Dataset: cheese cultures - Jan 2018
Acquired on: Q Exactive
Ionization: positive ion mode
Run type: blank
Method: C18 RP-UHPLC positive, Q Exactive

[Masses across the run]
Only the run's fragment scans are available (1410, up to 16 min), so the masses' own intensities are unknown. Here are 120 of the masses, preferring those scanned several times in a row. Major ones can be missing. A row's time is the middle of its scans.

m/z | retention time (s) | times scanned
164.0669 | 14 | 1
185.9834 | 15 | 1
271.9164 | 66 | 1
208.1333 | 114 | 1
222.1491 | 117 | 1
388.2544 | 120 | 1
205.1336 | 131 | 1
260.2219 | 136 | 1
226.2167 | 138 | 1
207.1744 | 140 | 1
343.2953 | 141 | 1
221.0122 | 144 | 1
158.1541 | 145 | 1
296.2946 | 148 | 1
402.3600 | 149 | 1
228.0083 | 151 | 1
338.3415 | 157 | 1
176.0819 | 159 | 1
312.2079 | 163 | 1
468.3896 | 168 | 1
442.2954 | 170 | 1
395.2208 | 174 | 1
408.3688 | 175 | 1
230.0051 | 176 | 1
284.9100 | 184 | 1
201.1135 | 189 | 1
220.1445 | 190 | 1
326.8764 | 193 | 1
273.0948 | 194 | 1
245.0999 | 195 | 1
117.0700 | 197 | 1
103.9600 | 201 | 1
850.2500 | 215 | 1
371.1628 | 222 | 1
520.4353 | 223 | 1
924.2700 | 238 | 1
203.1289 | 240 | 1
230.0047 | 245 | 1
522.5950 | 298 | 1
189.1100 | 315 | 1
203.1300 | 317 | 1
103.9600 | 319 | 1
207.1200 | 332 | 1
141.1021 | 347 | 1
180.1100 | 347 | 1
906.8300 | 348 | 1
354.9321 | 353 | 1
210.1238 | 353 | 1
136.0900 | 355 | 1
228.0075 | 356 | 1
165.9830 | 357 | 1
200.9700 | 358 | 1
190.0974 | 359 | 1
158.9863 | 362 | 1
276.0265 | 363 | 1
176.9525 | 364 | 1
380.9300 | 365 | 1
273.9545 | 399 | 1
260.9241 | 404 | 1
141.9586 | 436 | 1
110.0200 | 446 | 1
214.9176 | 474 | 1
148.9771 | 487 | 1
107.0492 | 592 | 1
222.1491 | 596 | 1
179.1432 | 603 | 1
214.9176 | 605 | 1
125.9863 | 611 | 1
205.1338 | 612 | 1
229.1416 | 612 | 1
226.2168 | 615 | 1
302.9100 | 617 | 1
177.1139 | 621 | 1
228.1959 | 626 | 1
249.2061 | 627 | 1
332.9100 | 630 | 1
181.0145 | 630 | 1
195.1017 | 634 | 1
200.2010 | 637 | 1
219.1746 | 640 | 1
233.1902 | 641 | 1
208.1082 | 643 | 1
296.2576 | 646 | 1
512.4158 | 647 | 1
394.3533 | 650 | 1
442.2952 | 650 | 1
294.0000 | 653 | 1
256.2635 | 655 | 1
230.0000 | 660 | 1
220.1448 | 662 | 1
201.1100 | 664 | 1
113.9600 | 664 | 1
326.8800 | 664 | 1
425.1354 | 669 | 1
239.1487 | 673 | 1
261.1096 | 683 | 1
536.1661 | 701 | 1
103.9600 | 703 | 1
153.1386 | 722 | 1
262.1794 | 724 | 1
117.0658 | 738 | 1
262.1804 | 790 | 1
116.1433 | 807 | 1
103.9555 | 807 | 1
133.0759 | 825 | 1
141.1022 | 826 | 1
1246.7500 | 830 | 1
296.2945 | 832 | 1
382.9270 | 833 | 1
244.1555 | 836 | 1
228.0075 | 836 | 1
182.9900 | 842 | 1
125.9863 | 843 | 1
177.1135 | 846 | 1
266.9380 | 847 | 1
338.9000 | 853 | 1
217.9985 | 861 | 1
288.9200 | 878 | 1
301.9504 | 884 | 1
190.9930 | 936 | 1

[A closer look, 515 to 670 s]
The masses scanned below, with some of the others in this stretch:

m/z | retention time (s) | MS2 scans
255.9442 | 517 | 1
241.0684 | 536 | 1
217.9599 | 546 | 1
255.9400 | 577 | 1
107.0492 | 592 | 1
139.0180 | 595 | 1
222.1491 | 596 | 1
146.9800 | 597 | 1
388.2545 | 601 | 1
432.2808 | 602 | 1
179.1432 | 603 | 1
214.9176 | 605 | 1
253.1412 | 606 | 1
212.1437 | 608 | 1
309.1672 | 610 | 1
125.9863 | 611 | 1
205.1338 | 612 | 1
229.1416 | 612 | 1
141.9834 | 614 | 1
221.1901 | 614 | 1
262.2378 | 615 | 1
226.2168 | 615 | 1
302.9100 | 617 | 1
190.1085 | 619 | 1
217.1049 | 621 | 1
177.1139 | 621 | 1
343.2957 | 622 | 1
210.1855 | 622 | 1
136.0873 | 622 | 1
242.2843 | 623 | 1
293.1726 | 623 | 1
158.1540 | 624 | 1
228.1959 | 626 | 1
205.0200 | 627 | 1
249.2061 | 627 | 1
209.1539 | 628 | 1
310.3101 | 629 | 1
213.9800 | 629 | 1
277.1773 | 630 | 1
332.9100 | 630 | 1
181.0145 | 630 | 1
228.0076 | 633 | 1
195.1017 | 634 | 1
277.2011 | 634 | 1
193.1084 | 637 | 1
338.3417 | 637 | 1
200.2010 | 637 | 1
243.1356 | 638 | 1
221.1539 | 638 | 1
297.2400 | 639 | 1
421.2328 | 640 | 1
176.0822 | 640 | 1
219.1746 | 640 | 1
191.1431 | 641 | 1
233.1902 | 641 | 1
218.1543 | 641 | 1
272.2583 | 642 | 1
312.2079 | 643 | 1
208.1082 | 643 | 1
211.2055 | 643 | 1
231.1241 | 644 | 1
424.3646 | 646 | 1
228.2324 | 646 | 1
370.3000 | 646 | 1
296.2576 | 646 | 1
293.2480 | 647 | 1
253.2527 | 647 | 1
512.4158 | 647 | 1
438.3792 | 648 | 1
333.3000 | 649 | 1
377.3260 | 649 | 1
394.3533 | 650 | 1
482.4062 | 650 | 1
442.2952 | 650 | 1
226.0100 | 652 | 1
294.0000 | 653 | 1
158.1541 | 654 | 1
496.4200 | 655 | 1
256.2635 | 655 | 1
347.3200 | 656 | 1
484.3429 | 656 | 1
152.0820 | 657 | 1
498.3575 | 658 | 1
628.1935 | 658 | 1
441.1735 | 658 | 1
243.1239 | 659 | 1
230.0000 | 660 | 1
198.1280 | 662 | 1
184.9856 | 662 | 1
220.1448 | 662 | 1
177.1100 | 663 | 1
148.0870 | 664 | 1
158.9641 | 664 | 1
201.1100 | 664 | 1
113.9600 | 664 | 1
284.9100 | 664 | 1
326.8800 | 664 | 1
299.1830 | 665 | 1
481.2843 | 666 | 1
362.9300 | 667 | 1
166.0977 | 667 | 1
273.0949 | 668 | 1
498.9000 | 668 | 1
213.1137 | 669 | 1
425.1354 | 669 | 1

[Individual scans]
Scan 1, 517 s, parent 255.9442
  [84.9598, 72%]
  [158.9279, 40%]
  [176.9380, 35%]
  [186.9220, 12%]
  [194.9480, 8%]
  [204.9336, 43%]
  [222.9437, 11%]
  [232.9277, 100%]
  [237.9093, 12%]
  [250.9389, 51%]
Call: Likely inorganic or metal-containing ion. Estimated probability 0.80.

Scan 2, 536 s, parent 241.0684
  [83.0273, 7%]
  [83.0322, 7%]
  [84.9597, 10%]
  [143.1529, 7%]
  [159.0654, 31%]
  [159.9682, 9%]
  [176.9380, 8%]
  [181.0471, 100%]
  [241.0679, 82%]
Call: Likely triacetin, CC(=O)OCC(COC(C)=O)OC(C)=O (C9H14O6, [M+Na]+). This scan alone may not settle the call. Estimated probability 0.84.
Structure candidates for C9H14O6 [M+Na]+, most likely first: triacetin, CC(=O)OCC(COC(C)=O)OC(C)=O 0.84; not listed 0.16
Assigned peaks: 159.0654 = C7H11O4+; 181.0471 = C7H10NaO4+; 241.0679 = precursor

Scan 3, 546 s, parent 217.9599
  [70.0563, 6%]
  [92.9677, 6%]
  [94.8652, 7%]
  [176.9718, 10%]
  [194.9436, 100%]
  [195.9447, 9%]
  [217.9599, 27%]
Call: Likely inorganic or metal-containing ion. Estimated probability 0.80.

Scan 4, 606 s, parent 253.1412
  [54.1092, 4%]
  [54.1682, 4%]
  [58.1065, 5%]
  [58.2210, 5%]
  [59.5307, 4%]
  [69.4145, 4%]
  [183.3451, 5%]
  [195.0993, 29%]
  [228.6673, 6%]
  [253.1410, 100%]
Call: Composition C12H22NaO4+; not identified further. This scan alone may not settle the call.

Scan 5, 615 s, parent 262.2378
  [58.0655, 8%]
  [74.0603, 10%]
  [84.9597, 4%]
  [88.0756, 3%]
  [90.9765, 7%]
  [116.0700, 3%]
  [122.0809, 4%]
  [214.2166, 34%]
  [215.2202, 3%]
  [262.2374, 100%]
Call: Composition C14H32NO3+; not identified further. Estimated probability 0.94.
Structure candidates for C14H32NO3 [M]+, most likely first: CCCCCCCCCC[N+](O)(CCO)CCO (in silico) 0.15; not listed 0.85
Assigned peaks: 58.0655 = C3H8N+; 74.0603 = C3H8NO+; 88.0756 = C4H10NO+; 116.0700 = C5H10NO2+; 122.0809 = C4H12NO3+; 214.2166 = C13H28NO+; 262.2374 = precursor

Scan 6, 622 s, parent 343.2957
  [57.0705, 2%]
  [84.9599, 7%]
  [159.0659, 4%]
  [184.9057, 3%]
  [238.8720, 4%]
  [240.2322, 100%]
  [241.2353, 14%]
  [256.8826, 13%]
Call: Composition C19H39N2O3+; not identified further. Estimated probability 1.00.
Assigned peaks: 240.2322 = C15H30NO+

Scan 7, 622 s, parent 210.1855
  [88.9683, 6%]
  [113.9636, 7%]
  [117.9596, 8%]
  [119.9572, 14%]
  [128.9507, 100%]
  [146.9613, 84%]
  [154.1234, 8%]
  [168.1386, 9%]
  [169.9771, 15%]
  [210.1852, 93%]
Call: Likely inorganic or metal-containing ion. Estimated probability 0.80.

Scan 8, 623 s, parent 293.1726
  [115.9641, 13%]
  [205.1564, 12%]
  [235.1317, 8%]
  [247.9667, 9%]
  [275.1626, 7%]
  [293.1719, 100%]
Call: Ion C15H26NaO4+, likely [M+Na]+ of C15H26O4; structure open.

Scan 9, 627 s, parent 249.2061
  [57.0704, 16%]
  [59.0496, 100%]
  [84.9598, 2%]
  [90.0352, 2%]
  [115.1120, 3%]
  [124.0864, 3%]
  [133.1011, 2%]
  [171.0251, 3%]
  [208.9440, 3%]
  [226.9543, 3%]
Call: Ion C13H29O4+, likely [M+H]+ of C13H28O4; structure open. Estimated probability 0.98.
Structure candidates for C13H28O4 [M+H]+, most likely first: Tri(propylene glycol) butyl ether, CCCCOCC(C)OCC(C)OCC(C)O 0.11; 2-[2-(2-butoxypropoxy)propoxy]propan-1-ol, CCCCOC(C)COC(C)COC(C)CO 0.04; 3-[3-(3-butoxypropoxy)propoxy]propan-1-ol, CCCCOCCCOCCCOCCCO 0.03; not listed 0.82
Assigned peaks: 57.0704 = C4H9+; 59.0496 = C3H7O+

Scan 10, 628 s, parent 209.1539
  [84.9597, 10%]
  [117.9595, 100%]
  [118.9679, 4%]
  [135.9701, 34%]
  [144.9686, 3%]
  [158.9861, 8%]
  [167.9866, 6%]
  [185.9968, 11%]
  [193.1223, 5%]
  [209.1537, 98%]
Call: Tentative composition C13H21O2+. The call may need more than this one scan. Much of the strong signal is not assigned to this ion.

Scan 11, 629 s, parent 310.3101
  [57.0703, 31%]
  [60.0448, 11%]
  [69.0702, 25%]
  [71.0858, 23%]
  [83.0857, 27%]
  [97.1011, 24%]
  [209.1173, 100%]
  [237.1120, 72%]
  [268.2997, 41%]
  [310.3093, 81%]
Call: Ion C20H40NO+, likely [M+H]+ of C20H39NO; structure open. Estimated probability 0.79.
Assigned peaks: 57.0703 = C4H9+; 60.0448 = C2H6NO+; 69.0702 = C5H9+; 71.0858 = C5H11+; 83.0857 = C6H11+; 97.1011 = C7H13+; 268.2997 = C18H38N+; 310.3093 = precursor

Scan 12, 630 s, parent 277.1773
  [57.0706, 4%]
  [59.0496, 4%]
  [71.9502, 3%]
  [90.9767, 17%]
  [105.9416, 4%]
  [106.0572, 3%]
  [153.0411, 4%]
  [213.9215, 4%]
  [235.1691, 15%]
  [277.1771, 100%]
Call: Not annotated.

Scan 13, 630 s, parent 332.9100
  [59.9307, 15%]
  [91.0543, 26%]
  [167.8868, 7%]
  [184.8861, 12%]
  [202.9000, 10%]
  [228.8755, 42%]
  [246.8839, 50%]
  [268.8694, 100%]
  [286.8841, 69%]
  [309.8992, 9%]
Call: Likely inorganic or metal-containing ion. Estimated probability 0.80.

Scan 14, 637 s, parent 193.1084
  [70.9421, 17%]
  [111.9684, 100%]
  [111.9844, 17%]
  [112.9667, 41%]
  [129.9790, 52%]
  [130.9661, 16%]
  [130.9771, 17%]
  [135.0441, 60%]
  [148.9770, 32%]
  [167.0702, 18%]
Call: Tentative composition C9H13N4O+. This ion alone may not settle the call. Much of the strong signal is not assigned to this ion.

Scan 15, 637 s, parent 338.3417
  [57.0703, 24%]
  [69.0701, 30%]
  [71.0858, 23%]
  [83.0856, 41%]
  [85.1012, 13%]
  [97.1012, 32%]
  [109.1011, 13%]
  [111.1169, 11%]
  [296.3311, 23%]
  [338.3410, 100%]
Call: Composition C22H44NO+; not identified further. Estimated probability 1.00.
Assigned peaks: 57.0703 = C4H9+; 69.0701 = C5H9+; 71.0858 = C5H11+; 83.0856 = C6H11+; 85.1012 = C6H13+; 97.1012 = C7H13+; 109.1011 = C8H13+; 111.1169 = C8H15+; 296.3311 = C20H42N+; 338.3410 = precursor

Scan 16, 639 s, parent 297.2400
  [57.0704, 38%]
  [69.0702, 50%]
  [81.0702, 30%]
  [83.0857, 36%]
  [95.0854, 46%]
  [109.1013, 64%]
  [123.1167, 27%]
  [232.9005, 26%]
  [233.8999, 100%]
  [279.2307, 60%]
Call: Unknown.

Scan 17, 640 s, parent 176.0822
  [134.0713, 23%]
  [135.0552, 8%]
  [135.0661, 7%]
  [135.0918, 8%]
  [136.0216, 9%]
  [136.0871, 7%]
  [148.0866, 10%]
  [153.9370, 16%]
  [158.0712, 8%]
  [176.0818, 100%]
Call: Tentative composition C9H10N3O+. Estimated probability 0.85.
Assigned peaks: 134.0713 = C7H8N3+; 135.0552 = C7H7N2O+; 148.0866 = C8H10N3+; 158.0712 = C9H8N3+; 176.0818 = precursor

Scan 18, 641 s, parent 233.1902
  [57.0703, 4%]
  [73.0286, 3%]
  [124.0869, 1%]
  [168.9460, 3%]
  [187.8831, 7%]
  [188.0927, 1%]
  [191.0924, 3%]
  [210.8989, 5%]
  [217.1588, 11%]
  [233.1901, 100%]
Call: Tentative composition C16H25O+.

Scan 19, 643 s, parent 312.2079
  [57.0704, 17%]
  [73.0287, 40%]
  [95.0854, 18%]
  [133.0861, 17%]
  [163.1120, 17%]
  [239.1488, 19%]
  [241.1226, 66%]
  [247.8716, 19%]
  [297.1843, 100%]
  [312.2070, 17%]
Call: Unassigned.

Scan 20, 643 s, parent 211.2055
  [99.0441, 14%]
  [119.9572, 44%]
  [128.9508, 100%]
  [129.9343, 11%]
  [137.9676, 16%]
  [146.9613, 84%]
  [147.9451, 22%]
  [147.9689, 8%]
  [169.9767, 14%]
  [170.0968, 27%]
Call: Tentative composition C14H27O+. This ion alone may not settle the call. Much of the strong signal is not assigned to this ion.

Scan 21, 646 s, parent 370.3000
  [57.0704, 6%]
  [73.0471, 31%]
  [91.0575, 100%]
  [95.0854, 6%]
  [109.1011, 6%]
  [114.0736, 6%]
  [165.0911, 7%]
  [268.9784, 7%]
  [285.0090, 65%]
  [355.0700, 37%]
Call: Likely siloxane background ion. Estimated probability 0.95.

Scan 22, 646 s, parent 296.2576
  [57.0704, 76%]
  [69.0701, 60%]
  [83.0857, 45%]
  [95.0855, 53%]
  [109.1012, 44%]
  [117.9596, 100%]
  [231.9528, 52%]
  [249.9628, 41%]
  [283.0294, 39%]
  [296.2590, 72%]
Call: Unknown.

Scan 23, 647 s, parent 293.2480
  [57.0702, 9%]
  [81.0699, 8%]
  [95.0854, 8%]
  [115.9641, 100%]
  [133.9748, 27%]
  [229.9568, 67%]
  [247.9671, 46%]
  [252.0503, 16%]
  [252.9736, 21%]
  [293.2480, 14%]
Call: No confident match or formula.

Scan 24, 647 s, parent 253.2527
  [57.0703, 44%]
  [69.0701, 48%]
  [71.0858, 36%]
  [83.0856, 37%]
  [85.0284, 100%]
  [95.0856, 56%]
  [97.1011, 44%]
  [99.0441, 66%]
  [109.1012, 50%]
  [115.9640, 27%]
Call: Ion C17H33O+, likely [M+H]+ of C17H32O; structure open. Estimated probability 0.71.
Assigned peaks: 57.0703 = C4H9+; 69.0701 = C5H9+; 71.0858 = C5H11+; 83.0856 = C6H11+; 95.0856 = C7H11+; 97.1011 = C7H13+; 109.1012 = C8H13+

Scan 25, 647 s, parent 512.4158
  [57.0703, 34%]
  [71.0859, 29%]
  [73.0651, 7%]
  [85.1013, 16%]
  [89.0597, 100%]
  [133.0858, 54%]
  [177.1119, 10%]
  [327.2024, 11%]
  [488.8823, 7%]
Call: [M+NH4]+ of C26H54O8; a weak lead is Dodecylheptaglycol, CCCCCCCCCCCCOCCOCCOCCOCCOCCOCCOCCO or something close to it. Estimated probability 0.53.
Assigned peaks: 57.0703 = C4H9+; 71.0859 = C5H11+; 73.0651 = C4H9O+; 85.1013 = C6H13+; 89.0597 = C4H9O2+; 133.0858 = C6H13O3+; 177.1119 = C8H17O4+; 327.2024 = C14H31O8+

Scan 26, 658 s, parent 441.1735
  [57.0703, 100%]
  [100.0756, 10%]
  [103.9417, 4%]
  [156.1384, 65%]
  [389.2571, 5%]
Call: Unassigned.

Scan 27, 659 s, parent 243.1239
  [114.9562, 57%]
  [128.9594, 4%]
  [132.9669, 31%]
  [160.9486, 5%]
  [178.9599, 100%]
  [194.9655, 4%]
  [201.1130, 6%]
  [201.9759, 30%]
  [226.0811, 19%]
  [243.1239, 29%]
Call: Likely inorganic or metal-containing ion. Estimated probability 0.80.

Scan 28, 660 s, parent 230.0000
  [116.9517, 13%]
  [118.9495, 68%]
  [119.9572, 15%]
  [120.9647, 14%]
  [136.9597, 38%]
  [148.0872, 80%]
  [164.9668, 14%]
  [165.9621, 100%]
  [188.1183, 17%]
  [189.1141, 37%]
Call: Likely inorganic or metal-containing ion. Estimated probability 0.80.

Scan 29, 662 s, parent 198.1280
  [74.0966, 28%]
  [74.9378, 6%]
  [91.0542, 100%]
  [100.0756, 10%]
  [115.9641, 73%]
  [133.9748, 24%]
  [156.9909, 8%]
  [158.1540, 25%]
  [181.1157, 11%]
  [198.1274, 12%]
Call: Composition C14H16N+; not identified further. Much of the strong signal is not assigned to this ion.

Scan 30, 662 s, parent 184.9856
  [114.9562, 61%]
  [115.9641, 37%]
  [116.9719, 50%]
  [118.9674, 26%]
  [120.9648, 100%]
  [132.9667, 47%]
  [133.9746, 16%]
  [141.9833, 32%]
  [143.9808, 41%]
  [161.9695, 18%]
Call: Likely inorganic or metal-containing ion. Estimated probability 0.80.

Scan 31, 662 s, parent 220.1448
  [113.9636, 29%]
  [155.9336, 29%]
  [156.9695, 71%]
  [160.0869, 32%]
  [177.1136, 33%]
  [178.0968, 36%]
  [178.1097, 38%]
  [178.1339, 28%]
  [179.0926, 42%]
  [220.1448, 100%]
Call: Tentative composition C12H18N3O+. The call may need more than this one scan.

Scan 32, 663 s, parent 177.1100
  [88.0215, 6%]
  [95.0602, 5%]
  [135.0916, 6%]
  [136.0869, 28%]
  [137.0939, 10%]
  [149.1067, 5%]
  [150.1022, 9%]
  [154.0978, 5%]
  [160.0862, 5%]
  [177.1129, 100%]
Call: Unassigned.

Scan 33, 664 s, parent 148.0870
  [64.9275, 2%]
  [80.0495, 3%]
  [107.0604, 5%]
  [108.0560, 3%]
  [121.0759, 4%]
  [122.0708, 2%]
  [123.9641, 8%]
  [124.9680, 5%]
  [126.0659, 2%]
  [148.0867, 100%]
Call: Tentative composition C8H10N3+.

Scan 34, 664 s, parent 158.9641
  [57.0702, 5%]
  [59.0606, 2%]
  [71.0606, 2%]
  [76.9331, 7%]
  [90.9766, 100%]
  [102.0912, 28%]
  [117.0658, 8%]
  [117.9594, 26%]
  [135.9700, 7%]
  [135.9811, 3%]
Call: Likely salt cluster ion. This scan alone may not settle the call. Estimated probability 0.78.

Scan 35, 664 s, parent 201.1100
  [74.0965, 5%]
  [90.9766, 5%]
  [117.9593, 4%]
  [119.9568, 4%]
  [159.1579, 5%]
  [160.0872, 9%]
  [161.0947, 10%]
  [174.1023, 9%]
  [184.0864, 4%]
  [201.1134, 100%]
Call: Unassigned.

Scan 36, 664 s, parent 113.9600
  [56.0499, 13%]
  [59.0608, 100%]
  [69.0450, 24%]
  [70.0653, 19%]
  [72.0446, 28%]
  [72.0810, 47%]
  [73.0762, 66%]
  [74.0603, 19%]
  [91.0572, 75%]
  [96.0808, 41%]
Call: Not annotated.

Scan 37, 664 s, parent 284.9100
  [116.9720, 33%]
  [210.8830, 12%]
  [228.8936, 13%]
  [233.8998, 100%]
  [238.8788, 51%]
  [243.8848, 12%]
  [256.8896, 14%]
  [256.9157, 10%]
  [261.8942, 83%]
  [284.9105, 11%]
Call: Likely inorganic or metal-containing ion. Estimated probability 0.80.

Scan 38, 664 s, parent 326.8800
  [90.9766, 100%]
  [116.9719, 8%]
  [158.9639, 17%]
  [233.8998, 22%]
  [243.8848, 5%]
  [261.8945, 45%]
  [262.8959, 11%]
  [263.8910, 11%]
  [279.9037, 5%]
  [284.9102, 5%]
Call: Likely inorganic or metal-containing ion. Estimated probability 0.80.

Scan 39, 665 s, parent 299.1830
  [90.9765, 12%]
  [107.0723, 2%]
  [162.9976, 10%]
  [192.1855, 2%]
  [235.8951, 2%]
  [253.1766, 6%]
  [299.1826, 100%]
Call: Tentative composition C14H28NaO5+. This ion alone may not settle the call.

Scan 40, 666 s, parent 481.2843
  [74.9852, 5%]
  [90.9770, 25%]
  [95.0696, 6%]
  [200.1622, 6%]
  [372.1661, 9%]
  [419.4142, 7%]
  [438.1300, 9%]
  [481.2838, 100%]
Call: Tentative composition C28H43NaO3P+. This ion alone may not settle the call.

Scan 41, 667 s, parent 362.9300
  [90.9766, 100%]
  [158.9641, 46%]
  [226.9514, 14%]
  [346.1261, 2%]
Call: Likely salt cluster ion. Estimated probability 0.97.

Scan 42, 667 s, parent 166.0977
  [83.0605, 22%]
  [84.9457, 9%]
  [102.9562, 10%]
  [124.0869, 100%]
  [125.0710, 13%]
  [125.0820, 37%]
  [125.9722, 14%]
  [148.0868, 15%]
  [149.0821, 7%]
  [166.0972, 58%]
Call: Ion C8H12N3O+, likely [M+H]+ of C8H11N3O; structure open. Estimated probability 0.87.
Structure candidates for C8H11N3O [M+H]+, most likely first: N-(2,5-dimethylpyrimidin-4-yl)acetamide, CC(=O)Nc1nc(C)ncc1C (in silico) 0.09; CC(=O)Nc1cnc(C)nc1C (in silico) 0.04; CC(=O)Nc1nc(C)cnc1C (in silico) 0.04; not listed 0.83
Assigned peaks: 83.0605 = C4H7N2+; 124.0869 = C6H10N3+; 125.0710 = C6H9N2O+; 148.0868 = C8H10N3+; 166.0972 = precursor

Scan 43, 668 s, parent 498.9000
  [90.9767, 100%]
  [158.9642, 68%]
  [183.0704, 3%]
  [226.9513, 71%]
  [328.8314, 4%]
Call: Likely salt cluster ion. Estimated probability 0.96.

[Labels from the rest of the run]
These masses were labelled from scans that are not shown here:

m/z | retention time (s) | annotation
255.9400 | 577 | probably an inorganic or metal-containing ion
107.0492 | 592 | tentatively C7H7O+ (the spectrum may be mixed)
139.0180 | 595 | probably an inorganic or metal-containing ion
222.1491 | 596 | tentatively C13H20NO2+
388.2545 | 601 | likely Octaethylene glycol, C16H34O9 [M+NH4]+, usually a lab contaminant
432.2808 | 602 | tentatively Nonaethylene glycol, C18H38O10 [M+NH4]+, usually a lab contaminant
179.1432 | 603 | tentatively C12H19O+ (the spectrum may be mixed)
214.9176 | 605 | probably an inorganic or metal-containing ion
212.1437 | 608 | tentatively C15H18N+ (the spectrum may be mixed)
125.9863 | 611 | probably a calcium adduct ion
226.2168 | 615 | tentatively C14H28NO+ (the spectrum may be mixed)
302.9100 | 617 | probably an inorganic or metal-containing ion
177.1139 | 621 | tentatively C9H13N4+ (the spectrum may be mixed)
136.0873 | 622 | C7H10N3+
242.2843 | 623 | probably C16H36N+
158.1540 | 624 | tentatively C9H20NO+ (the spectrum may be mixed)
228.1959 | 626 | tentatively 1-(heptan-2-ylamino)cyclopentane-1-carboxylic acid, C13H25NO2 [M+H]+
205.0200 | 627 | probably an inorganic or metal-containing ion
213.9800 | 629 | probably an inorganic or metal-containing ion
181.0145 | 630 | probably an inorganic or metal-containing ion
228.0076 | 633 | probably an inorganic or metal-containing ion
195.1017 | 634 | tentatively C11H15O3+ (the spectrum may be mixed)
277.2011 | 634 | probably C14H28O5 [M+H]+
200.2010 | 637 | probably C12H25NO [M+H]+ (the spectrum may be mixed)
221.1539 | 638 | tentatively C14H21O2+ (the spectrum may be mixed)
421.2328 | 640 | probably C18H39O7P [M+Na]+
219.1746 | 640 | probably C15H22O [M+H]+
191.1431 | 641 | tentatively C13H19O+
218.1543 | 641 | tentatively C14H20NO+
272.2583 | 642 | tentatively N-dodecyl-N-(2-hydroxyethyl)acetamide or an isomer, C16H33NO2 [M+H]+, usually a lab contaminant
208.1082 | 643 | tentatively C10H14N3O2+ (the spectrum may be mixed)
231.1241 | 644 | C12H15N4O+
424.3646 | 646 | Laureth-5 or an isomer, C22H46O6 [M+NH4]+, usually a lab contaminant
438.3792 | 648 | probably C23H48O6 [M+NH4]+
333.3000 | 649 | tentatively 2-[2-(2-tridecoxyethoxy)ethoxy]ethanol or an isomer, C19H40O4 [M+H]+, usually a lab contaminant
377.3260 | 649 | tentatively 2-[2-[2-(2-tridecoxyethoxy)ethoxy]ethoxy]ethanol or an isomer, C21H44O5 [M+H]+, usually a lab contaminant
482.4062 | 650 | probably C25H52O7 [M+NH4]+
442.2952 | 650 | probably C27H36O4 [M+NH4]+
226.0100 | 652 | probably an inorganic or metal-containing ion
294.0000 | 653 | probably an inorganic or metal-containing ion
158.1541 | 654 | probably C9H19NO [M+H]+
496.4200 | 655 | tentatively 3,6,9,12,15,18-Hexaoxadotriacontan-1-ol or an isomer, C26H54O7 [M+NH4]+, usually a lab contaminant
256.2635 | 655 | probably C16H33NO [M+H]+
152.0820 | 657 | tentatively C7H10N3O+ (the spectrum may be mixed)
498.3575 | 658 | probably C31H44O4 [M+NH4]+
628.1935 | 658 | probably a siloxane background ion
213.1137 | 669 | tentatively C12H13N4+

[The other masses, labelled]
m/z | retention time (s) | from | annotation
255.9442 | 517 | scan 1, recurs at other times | probably an inorganic or metal-containing ion (perhaps background, or a peak's tail)
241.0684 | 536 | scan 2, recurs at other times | likely triacetin, C9H14O6 [M+Na]+ (perhaps background, or a peak's tail)
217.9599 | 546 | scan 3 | probably an inorganic or metal-containing ion
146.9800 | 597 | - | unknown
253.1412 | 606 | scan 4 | probably C12H22NaO4+
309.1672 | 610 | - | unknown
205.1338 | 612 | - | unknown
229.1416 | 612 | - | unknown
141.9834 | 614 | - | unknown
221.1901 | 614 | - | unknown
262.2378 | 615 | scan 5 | C14H32NO3+
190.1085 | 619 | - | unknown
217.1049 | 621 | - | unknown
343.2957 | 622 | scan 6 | C19H39N2O3+
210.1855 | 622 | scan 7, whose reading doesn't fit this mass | unknown
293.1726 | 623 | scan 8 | probably C15H26O4 [M+Na]+
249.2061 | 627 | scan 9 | probably C13H28O4 [M+H]+
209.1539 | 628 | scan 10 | tentatively C13H21O2+ (the spectrum may be mixed)
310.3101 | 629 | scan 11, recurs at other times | probably C20H39NO [M+H]+ (perhaps background, or a peak's tail)
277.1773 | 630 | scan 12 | unknown
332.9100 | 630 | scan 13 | probably an inorganic or metal-containing ion
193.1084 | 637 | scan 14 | tentatively C9H13N4O+ (the spectrum may be mixed)
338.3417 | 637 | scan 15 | C22H44NO+
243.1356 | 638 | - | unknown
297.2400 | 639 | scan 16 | unknown
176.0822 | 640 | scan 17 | tentatively C9H10N3O+
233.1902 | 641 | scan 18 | tentatively C16H25O+
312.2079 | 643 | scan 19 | unknown
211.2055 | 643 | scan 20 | tentatively C14H27O+ (the spectrum may be mixed)
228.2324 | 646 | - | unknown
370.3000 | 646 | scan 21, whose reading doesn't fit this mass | unknown
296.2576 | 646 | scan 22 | unknown
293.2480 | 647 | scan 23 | unknown
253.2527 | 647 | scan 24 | probably C17H32O [M+H]+
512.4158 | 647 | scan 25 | tentatively Dodecylheptaglycol or an isomer, C26H54O8 [M+NH4]+, usually a lab contaminant
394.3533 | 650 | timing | probably [M+NH4]+ of the molecule that gives 377.3260 (C21H44O5), usually a lab contaminant
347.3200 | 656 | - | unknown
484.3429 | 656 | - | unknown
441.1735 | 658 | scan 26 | unknown
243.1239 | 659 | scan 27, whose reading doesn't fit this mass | unknown
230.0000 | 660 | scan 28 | probably an inorganic or metal-containing ion
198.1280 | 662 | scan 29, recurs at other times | probably C14H16N+ (the spectrum may be mixed) (perhaps background, or a peak's tail)
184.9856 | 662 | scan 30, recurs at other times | probably an inorganic or metal-containing ion (perhaps background, or a peak's tail)
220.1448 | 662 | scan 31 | tentatively C12H18N3O+
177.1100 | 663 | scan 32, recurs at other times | unknown (perhaps background, or a peak's tail)
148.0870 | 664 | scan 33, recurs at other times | tentatively C8H10N3+ (perhaps background, or a peak's tail)
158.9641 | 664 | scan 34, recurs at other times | probably a salt cluster ion (perhaps background, or a peak's tail)
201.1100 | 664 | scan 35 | unknown
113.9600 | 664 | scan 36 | unknown
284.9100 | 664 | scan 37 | probably an inorganic or metal-containing ion
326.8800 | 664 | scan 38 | probably an inorganic or metal-containing ion
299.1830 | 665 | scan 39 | tentatively C14H28NaO5+
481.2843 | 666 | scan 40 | tentatively C28H43NaO3P+
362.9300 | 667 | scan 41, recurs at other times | probably a salt cluster ion (perhaps background, or a peak's tail)
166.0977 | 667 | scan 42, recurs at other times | probably C8H11N3O [M+H]+ (perhaps background, or a peak's tail)
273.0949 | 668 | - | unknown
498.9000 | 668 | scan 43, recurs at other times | probably a salt cluster ion (perhaps background, or a peak's tail)
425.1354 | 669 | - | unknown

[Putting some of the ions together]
- At 649 s, 2 masses probably come from one molecule, tentatively 2-[2-[2-(2-tridecoxyethoxy)ethoxy]ethoxy]ethanol or an isomer (C21H44O5), usually a lab contaminant: 377.3260 [M+H]+ and 394.3533 [M+NH4]+.